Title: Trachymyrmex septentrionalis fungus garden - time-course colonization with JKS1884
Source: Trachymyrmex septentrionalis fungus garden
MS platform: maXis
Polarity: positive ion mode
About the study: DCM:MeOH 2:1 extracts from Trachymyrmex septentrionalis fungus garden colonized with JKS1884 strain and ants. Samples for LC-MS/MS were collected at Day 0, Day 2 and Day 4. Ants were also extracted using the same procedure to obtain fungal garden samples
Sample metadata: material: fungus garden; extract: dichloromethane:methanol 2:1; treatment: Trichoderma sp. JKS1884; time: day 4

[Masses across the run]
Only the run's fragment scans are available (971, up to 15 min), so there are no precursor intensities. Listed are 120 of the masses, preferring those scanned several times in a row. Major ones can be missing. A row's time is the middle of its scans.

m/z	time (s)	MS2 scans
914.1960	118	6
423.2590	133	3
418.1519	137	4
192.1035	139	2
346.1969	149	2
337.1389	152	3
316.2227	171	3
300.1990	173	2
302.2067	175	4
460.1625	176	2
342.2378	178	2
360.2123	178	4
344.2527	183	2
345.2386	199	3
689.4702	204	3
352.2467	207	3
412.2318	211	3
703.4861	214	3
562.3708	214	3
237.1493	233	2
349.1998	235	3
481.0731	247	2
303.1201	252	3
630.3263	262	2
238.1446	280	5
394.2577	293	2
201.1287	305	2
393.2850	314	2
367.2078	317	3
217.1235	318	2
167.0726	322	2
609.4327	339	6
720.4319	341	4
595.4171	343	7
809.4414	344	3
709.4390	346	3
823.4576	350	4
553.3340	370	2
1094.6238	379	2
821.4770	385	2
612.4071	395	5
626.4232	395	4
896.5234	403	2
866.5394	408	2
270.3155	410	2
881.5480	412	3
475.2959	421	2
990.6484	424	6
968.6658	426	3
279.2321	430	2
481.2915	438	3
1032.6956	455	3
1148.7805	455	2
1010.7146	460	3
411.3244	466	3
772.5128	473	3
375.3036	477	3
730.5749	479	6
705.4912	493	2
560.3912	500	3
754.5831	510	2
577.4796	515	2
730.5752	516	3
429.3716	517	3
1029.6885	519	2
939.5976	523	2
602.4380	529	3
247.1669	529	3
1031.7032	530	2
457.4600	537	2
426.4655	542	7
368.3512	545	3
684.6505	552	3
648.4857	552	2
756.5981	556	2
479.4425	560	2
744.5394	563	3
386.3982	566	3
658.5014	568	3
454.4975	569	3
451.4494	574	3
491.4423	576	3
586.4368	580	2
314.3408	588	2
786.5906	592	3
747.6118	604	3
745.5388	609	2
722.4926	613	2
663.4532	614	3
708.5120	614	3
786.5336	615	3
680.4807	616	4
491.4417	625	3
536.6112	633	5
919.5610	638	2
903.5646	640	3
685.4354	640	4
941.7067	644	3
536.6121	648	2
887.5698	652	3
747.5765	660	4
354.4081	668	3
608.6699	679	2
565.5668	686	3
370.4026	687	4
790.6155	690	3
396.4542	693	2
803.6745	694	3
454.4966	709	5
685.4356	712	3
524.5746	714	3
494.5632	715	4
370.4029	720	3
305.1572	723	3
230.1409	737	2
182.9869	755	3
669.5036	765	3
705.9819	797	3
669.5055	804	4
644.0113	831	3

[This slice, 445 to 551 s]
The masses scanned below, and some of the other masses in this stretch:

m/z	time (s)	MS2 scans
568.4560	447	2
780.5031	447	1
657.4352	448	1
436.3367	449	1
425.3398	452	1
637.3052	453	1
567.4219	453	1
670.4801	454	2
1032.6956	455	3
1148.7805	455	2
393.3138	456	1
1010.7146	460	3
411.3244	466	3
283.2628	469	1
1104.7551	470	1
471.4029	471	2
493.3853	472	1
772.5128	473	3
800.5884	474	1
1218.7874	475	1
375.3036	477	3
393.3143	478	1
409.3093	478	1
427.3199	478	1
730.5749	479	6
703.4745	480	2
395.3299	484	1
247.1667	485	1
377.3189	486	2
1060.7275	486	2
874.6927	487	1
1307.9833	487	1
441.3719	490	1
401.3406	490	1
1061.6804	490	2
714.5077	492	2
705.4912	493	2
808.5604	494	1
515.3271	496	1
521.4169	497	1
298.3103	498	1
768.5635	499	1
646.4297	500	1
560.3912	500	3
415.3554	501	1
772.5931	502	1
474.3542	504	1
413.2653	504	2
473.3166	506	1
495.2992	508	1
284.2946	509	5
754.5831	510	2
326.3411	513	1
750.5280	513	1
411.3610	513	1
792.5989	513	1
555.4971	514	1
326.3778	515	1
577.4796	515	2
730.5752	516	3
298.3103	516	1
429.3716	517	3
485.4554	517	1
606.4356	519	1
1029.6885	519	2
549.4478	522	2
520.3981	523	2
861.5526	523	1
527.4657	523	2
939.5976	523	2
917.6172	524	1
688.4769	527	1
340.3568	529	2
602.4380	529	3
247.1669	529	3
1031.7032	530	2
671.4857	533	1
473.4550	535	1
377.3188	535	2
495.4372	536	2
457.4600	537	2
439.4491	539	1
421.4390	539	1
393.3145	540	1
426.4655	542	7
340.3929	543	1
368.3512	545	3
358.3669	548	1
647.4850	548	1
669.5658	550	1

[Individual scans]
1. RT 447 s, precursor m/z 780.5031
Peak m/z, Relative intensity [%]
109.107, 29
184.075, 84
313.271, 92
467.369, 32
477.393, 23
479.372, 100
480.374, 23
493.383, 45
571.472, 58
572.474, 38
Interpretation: No confident formula. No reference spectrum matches.

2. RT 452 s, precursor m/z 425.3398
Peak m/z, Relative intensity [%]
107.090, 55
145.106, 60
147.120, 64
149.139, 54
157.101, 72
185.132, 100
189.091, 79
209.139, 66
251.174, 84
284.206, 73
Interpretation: Ion formula probably C29H45O2+. Much of the strong signal is not assigned to this ion.

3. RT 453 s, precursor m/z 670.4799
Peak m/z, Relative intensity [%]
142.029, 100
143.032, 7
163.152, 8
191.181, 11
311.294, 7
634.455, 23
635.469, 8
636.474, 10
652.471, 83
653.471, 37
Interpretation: Neutral losses: H2O to 652.471. No confident formula. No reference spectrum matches.

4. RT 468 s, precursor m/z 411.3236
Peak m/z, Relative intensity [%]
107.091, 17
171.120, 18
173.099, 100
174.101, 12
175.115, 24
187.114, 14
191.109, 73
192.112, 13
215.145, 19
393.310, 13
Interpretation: Ion formula probably C28H43O2+. A better scan would help confirm this. Much of the strong signal is not assigned to this ion.

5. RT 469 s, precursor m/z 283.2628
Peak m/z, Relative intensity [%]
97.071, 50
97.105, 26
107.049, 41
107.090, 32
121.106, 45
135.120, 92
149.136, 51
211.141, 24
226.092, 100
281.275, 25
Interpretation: Ion formula probably C18H35O2+. Much of the strong signal is not assigned to this ion.

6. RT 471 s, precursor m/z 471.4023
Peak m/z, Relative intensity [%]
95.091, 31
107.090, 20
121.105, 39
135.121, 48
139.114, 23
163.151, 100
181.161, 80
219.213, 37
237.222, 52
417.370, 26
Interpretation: The ion is C28H55O5+. Much of the strong signal is not assigned to this ion.

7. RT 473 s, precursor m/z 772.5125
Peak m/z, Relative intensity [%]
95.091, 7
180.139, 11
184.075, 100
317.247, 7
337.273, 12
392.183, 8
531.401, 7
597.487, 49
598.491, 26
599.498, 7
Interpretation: Probably PS 35:3, C41H74NO10P, as [M+H]+. Estimated probability 0.85.
Peaks:
531.401 C33H56O3P+
392.183 C17H31NO7P+
180.139 C11H18NO+

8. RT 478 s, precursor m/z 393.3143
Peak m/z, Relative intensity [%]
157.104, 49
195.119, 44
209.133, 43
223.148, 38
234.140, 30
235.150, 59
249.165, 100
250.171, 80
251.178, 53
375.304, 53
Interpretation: Ion formula probably C28H41O+. Estimated probability 0.86.
Peaks:
249.165 C19H21+
235.150 C18H19+
223.148 C17H19+
209.133 C16H17+
195.119 C15H15+

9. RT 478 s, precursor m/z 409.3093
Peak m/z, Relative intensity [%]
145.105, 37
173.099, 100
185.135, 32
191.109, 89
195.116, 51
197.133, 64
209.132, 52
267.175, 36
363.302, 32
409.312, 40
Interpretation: Ion formula probably C28H41O2+. A better scan would help confirm this.

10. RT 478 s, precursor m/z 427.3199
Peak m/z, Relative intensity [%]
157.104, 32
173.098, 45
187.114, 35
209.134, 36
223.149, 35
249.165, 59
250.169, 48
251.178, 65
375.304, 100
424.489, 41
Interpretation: Ion formula probably C28H43O3+.

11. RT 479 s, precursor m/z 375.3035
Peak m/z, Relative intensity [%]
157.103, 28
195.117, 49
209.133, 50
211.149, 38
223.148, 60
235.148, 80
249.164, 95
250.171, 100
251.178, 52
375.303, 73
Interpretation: Tentative formulas, best first: C28H39+, score 0.83. Under C28H39+: peaks explained: 249.164 C19H21+, 235.148 C18H19+, 223.148 C17H19+, 211.149 C16H19+, 209.133 C16H17+, 195.117 C15H15+. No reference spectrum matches.

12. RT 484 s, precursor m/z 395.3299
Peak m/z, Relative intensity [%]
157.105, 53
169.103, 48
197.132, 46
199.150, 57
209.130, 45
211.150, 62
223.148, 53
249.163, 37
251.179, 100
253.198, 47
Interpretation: Ion formula probably C28H43O+. This ion alone may not settle the call.

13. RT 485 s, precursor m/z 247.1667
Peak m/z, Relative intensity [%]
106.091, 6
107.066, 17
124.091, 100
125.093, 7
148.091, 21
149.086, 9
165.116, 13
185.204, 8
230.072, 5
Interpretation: Ion formula probably C12H19N6+. A better scan would help confirm this. Much of the strong signal is not assigned to this ion.

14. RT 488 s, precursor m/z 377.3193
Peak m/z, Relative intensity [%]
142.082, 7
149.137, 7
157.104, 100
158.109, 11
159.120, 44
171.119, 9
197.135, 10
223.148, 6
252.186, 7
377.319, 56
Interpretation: The ion is C28H41+. A better scan would help confirm this. Much of the strong signal is not assigned to this ion.

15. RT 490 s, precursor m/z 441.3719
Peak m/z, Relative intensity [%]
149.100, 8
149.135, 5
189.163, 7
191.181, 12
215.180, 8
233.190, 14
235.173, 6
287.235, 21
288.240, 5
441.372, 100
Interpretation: The ion is C30H49O2+. A better scan would help confirm this.

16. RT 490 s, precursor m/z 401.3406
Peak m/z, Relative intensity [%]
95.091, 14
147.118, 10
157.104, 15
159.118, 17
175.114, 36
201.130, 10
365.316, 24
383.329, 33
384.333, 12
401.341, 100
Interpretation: The ion is C27H45O2+. A better scan would help confirm this.

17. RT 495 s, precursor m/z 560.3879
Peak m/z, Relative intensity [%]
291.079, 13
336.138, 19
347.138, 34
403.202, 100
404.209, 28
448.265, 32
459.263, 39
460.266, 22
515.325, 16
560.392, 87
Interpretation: Ion formula probably C31H55NNaO6+. A better scan would help confirm this.

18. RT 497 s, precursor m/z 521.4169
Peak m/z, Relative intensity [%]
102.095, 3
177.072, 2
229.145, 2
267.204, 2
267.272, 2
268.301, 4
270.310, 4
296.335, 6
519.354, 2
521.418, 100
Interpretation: The ion is C30H58NaO5+. This ion alone may not settle the call.

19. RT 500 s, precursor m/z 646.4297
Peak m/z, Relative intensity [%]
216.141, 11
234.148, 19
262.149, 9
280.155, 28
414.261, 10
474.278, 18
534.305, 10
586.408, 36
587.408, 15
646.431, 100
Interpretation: Ion formula probably C35H61NNaO8+. Estimated probability 0.69.
Peaks:
646.431 C35H61NNaO8+ precursor
586.408 C33H57NNaO6+ (C2H4O2 lost)
534.305 C27H45NNaO8+
280.155 C15H22NO4+
234.148 C12H21NNaO2+
216.141 C14H18NO+

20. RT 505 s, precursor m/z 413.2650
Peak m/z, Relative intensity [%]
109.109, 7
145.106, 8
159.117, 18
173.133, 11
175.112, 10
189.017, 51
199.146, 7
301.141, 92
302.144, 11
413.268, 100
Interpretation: [M+Na]+ of C24H38O4; a weak lead is Dioctyl Phthalate, CCCCCCCCOC(=O)c1ccccc1C(=O)OCCCCCCCC or something close to it. Estimated probability 0.55. Likely class: Benzene and substituted derivatives.
Ranked candidates for C24H38O4 [M+Na]+:
Dioctyl Phthalate, CCCCCCCCOC(=O)c1ccccc1C(=O)OCCCCCCCC: 0.34
Diisooctyl phthalate, CC(C)CCCCCOC(=O)c1ccccc1C(=O)OCCCCCC(C)C: 0.24
none of these: 0.42
Peaks:
413.268 C24H38NaO4+ precursor
301.141 C16H22NaO4+
189.017 C8H6NaO4+
175.112 C12H15O+
173.133 C13H17+
159.117 C12H15+

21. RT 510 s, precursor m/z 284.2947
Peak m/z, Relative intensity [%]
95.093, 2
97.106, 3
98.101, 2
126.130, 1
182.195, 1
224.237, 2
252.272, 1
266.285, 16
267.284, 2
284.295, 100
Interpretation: Ion C18H38NO+, likely [M+H]+ of C18H37NO; structure open. A better scan would help confirm this. Estimated probability 0.85.
Peaks:
284.295 C18H38NO+ precursor
266.285 C18H36N+ (H2O lost)
224.237 C15H30N+ (C3H8O lost)

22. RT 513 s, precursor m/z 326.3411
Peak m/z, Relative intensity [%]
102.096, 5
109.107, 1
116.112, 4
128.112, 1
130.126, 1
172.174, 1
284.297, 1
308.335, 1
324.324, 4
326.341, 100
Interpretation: Ion C21H44NO+, likely [M+H]+ of C21H43NO; structure open.

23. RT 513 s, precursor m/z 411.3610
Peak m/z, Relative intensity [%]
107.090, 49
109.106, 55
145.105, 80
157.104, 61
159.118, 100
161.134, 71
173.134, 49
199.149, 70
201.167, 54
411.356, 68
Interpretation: Small ions: 173.134 C13H17+, 161.134 C12H17+, 159.118 C12H15+. No confident formula. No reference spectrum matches.

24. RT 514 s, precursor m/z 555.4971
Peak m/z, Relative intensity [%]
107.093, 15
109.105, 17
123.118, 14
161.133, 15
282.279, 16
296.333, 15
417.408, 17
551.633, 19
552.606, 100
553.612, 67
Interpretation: Ion formula probably C34H67O5+. Much of the strong signal is not assigned to this ion.

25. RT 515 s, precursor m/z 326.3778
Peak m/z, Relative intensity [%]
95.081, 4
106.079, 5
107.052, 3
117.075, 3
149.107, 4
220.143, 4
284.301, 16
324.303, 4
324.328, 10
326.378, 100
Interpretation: The ion is C22H48N+. A better scan would help confirm this.

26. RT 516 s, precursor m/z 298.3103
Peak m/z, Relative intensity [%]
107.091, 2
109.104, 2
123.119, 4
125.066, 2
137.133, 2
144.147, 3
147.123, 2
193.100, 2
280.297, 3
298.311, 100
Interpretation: Ion formula probably C19H40NO+.

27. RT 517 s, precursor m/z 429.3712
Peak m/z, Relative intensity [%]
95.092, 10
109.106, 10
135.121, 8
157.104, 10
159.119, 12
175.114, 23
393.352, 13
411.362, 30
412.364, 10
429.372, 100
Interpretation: The ion is C29H49O2+. A better scan would help confirm this.

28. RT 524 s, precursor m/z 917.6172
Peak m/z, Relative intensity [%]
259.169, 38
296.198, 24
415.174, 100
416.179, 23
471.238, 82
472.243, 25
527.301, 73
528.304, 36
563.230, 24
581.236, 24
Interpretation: [M+H]+ of C56H84O10, probably CC(C)(C)c1cc(CCC(=O)OCC(CO)(COC(=O)CCc2cc(C(C)(C)C)c(O)c(C(C)(C)C)c2)COC(=O)CCc2cc(C(C)(C)C)c(O)c(C(C)(C)C)c2)cc(C(C)(C)C)c1O. Estimated probability 0.70.
Ranked candidates for C56H84O10 [M+H]+:
CC(C)(C)c1cc(CCC(=O)OCC(CO)(COC(=O)CCc2cc(C(C)(C)C)c(O)c(C(C)(C)C)c2)COC(=O)CCc2cc(C(C)(C)C)c(O)c(C(C)(C)C)c2)cc(C(C)(C)C)c1O: 0.70
none of these: 0.30
Peaks:
563.230 C32H35O9+
527.301 C31H43O7+
471.238 C27H35O7+
415.174 C30H23O2+
259.169 C17H23O2+

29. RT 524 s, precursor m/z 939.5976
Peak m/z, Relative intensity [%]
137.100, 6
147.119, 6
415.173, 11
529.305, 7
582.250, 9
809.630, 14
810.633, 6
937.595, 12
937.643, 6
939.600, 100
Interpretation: Appears at about the same time as scan 28, and the two masses fit one molecule, C56H84O10, as [M+H]+ there and [M+Na]+ here. So this ion is probably C56H84NaO10+.

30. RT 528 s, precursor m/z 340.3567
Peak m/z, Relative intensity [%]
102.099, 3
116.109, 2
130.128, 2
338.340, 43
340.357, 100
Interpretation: Ion formula probably C22H46NO+. A better scan would help confirm this.

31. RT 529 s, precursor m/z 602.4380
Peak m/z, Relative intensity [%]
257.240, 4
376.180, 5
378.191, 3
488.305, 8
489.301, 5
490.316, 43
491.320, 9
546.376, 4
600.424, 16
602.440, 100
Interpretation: Ion formula probably C34H61NNaO6+. A better scan would help confirm this. Estimated probability 0.78.
Peaks:
602.440 C34H61NNaO6+ precursor
546.376 C30H53NNaO6+ (C4H8 lost)
490.316 C26H45NNaO6+
378.191 C18H29NNaO6+

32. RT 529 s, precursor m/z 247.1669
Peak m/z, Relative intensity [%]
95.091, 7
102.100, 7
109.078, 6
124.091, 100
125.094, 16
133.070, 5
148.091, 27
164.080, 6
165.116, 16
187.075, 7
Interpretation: The ion is C12H19N6+. A better scan would help confirm this. Much of the strong signal is not assigned to this ion.

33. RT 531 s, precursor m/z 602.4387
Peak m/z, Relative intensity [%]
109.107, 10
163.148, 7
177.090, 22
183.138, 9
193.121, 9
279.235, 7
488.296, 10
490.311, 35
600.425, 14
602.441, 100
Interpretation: Ion formula probably C34H61NNaO6+. A better scan would help confirm this.

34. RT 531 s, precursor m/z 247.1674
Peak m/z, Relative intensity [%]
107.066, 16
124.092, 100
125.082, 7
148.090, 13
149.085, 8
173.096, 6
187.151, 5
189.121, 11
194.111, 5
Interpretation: The ion is C12H19N6+. A better scan would help confirm this. Much of the strong signal is not assigned to this ion.

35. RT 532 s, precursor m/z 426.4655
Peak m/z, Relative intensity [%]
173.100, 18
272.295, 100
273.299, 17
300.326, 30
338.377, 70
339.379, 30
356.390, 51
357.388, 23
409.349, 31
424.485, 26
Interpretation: Ion formula probably C28H60NO+.

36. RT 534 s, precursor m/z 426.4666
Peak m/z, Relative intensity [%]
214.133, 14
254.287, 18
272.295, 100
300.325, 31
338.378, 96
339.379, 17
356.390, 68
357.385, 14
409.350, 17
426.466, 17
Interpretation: Ion formula probably C28H60NO+. A better scan would help confirm this. Estimated probability 0.82.
Peaks:
426.466 C28H60NO+ precursor
356.390 C23H50NO+ (C5H10 lost)
338.378 C23H48N+ (C5H12O lost)
272.295 C17H38NO+

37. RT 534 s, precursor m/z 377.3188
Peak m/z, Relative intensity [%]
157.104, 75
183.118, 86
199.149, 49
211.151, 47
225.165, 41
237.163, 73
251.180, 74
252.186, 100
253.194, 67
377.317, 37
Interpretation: No confident formula. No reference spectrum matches.

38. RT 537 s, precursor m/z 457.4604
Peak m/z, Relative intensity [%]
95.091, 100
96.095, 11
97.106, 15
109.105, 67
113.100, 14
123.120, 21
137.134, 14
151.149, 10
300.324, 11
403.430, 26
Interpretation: Ion C29H61O3+, likely [M+H]+ of C29H60O3; structure open. Much of the strong signal is not assigned to this ion.

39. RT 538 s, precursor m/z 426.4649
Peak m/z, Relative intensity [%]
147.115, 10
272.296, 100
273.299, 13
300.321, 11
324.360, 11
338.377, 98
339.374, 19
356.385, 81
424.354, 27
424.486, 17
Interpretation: Ion formula probably C28H60NO+. A better scan would help confirm this.

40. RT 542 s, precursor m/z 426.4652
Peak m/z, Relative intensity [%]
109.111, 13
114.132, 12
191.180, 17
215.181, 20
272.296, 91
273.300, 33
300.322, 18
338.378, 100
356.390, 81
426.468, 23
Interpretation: Ion formula probably C28H60NO+. Estimated probability 0.75.
Ranked candidates for C28H59NO [M+H]+:
1-aminooctacosan-11-ol, CCCCCCCCCCCCCCCCCC(O)CCCCCCCCCCN: 0.14
1-aminooctacosan-2-ol, CCCCCCCCCCCCCCCCCCCCCCCCCCC(O)CN: 0.13
1-aminooctacosan-4-ol, CCCCCCCCCCCCCCCCCCCCCCCCC(O)CCCN: 0.07
none of these: 0.66
Peaks:
426.468 C28H60NO+ precursor
356.390 C23H50NO+ (C5H10 lost)
338.378 C23H48N+ (C5H12O lost)
272.296 C17H38NO+

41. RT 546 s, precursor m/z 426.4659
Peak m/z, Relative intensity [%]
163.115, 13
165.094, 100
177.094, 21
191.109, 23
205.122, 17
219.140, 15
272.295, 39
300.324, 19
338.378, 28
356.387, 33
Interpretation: Ion formula probably C28H60NO+. A better scan would help confirm this. Much of the strong signal is not assigned to this ion.

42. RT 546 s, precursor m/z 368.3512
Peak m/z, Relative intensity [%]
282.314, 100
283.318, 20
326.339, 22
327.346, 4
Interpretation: Ion formula probably C23H46NO2+. A better scan would help confirm this.

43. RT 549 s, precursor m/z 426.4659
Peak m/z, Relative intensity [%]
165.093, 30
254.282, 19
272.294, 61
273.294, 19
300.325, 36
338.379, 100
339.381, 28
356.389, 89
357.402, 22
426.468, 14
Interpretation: Ion formula probably C28H60NO+. A better scan would help confirm this.

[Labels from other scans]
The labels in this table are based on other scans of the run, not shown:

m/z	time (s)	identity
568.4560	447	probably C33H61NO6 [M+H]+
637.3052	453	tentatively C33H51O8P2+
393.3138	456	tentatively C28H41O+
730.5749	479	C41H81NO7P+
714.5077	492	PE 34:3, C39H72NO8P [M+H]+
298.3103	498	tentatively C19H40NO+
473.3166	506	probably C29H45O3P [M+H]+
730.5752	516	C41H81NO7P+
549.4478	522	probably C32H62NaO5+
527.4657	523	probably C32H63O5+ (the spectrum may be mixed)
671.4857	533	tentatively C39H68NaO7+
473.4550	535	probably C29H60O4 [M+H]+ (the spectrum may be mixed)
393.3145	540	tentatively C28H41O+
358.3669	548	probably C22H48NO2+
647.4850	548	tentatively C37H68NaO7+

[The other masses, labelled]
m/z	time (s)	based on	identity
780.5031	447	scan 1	unassigned
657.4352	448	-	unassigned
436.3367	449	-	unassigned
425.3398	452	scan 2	tentatively C29H45O2+ (the spectrum may be mixed)
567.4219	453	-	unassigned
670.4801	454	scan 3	unassigned
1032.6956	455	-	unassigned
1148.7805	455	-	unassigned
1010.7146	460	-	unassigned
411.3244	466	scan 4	tentatively C28H43O2+ (the spectrum may be mixed)
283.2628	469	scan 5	tentatively C18H35O2+ (the spectrum may be mixed)
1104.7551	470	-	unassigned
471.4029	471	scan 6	probably C28H55O5+ (the spectrum may be mixed)
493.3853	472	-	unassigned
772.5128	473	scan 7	likely PS 35:3, C41H74NO10P [M+H]+
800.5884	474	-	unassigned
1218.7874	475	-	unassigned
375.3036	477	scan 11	unassigned
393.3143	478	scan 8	tentatively C28H41O+
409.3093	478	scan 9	tentatively C28H41O2+
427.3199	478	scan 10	tentatively C28H43O3+
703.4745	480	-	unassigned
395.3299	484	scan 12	tentatively C28H43O+
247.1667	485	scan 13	tentatively C12H19N6+ (the spectrum may be mixed)
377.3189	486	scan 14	probably C28H41+ (the spectrum may be mixed)
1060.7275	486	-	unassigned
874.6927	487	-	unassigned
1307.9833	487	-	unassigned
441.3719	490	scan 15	probably C30H49O2+
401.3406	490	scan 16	probably C27H45O2+
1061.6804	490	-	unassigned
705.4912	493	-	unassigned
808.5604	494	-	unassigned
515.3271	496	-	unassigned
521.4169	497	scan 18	probably C30H58NaO5+
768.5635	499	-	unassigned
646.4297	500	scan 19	tentatively C35H61NNaO8+
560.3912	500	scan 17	tentatively C31H55NNaO6+
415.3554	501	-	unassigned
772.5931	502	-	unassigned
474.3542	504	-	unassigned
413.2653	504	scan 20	tentatively Dioctyl Phthalate or an isomer, C24H38O4 [M+Na]+, usually a lab contaminant
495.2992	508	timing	probably [M+Na]+ of the molecule that gives 473.3166 (C29H45O3P)
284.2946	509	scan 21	probably C18H37NO [M+H]+
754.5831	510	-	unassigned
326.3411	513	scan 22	probably C21H43NO [M+H]+
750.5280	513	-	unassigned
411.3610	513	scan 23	unassigned
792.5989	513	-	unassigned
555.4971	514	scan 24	tentatively C34H67O5+ (the spectrum may be mixed)
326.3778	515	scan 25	probably C22H48N+
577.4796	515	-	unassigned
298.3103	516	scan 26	tentatively C19H40NO+
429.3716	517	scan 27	probably C29H49O2+
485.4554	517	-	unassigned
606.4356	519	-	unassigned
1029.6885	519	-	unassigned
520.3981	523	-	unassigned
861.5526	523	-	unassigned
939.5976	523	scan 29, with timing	probably [M+Na]+ of the molecule that gives 917.6172 (C56H84O10), usually a lab contaminant
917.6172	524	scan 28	likely CC(C)(C)c1cc(CCC(=O)OCC(CO)(COC(=O)CCc2cc(C(C)(C)C)c(O)c(C(C)(C)C)c2)COC(=O)CCc2cc(C(C)(C)C)c(O)c(C(C)(C)C)c2)cc(C(C)(C)C)c1O, C56H84O10 [M+H]+, usually a lab contaminant
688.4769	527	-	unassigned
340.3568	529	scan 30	tentatively C22H46NO+
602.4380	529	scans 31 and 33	tentatively C34H61NNaO6+
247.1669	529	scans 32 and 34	probably C12H19N6+ (the spectrum may be mixed)
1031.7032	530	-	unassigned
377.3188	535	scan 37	unassigned
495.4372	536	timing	probably [M+Na]+ of the molecule that gives 473.4550 (C29H60O4)
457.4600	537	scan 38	probably C29H60O3 [M+H]+ (the spectrum may be mixed)
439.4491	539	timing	probably [M+H-H2O]+ of the molecule that gives 457.4600 (C29H60O3)
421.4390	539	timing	probably [M+H-2H2O]+ of the molecule that gives 457.4600 (C29H60O3)
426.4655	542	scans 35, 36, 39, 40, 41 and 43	tentatively C28H60NO+
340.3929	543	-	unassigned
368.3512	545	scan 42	tentatively C23H46NO2+
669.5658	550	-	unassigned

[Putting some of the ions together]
- At 506 s, 2 masses probably come from one molecule, C29H45O3P: 473.3166 [M+H]+ and 495.2992 [M+Na]+.
- At 524 s, 2 masses probably come from one molecule, likely CC(C)(C)c1cc(CCC(=O)OCC(CO)(COC(=O)CCc2cc(C(C)(C)C)c(O)c(C(C)(C)C)c2)COC(=O)CCc2cc(C(C)(C)C)c(O)c(C(C)(C)C)c2)cc(C(C)(C)C)c1O (C56H84O10), usually a lab contaminant: 917.6172 [M+H]+ and 939.5976 [M+Na]+.
- At 535 s, 2 masses probably come from one molecule, C29H60O4: 473.4550 [M+H]+ and 495.4372 [M+Na]+.
- At 537 s, 3 masses probably come from one molecule, C29H60O3: 457.4600 [M+H]+, 439.4491 [M+H-H2O]+ and 421.4390 [M+H-2H2O]+.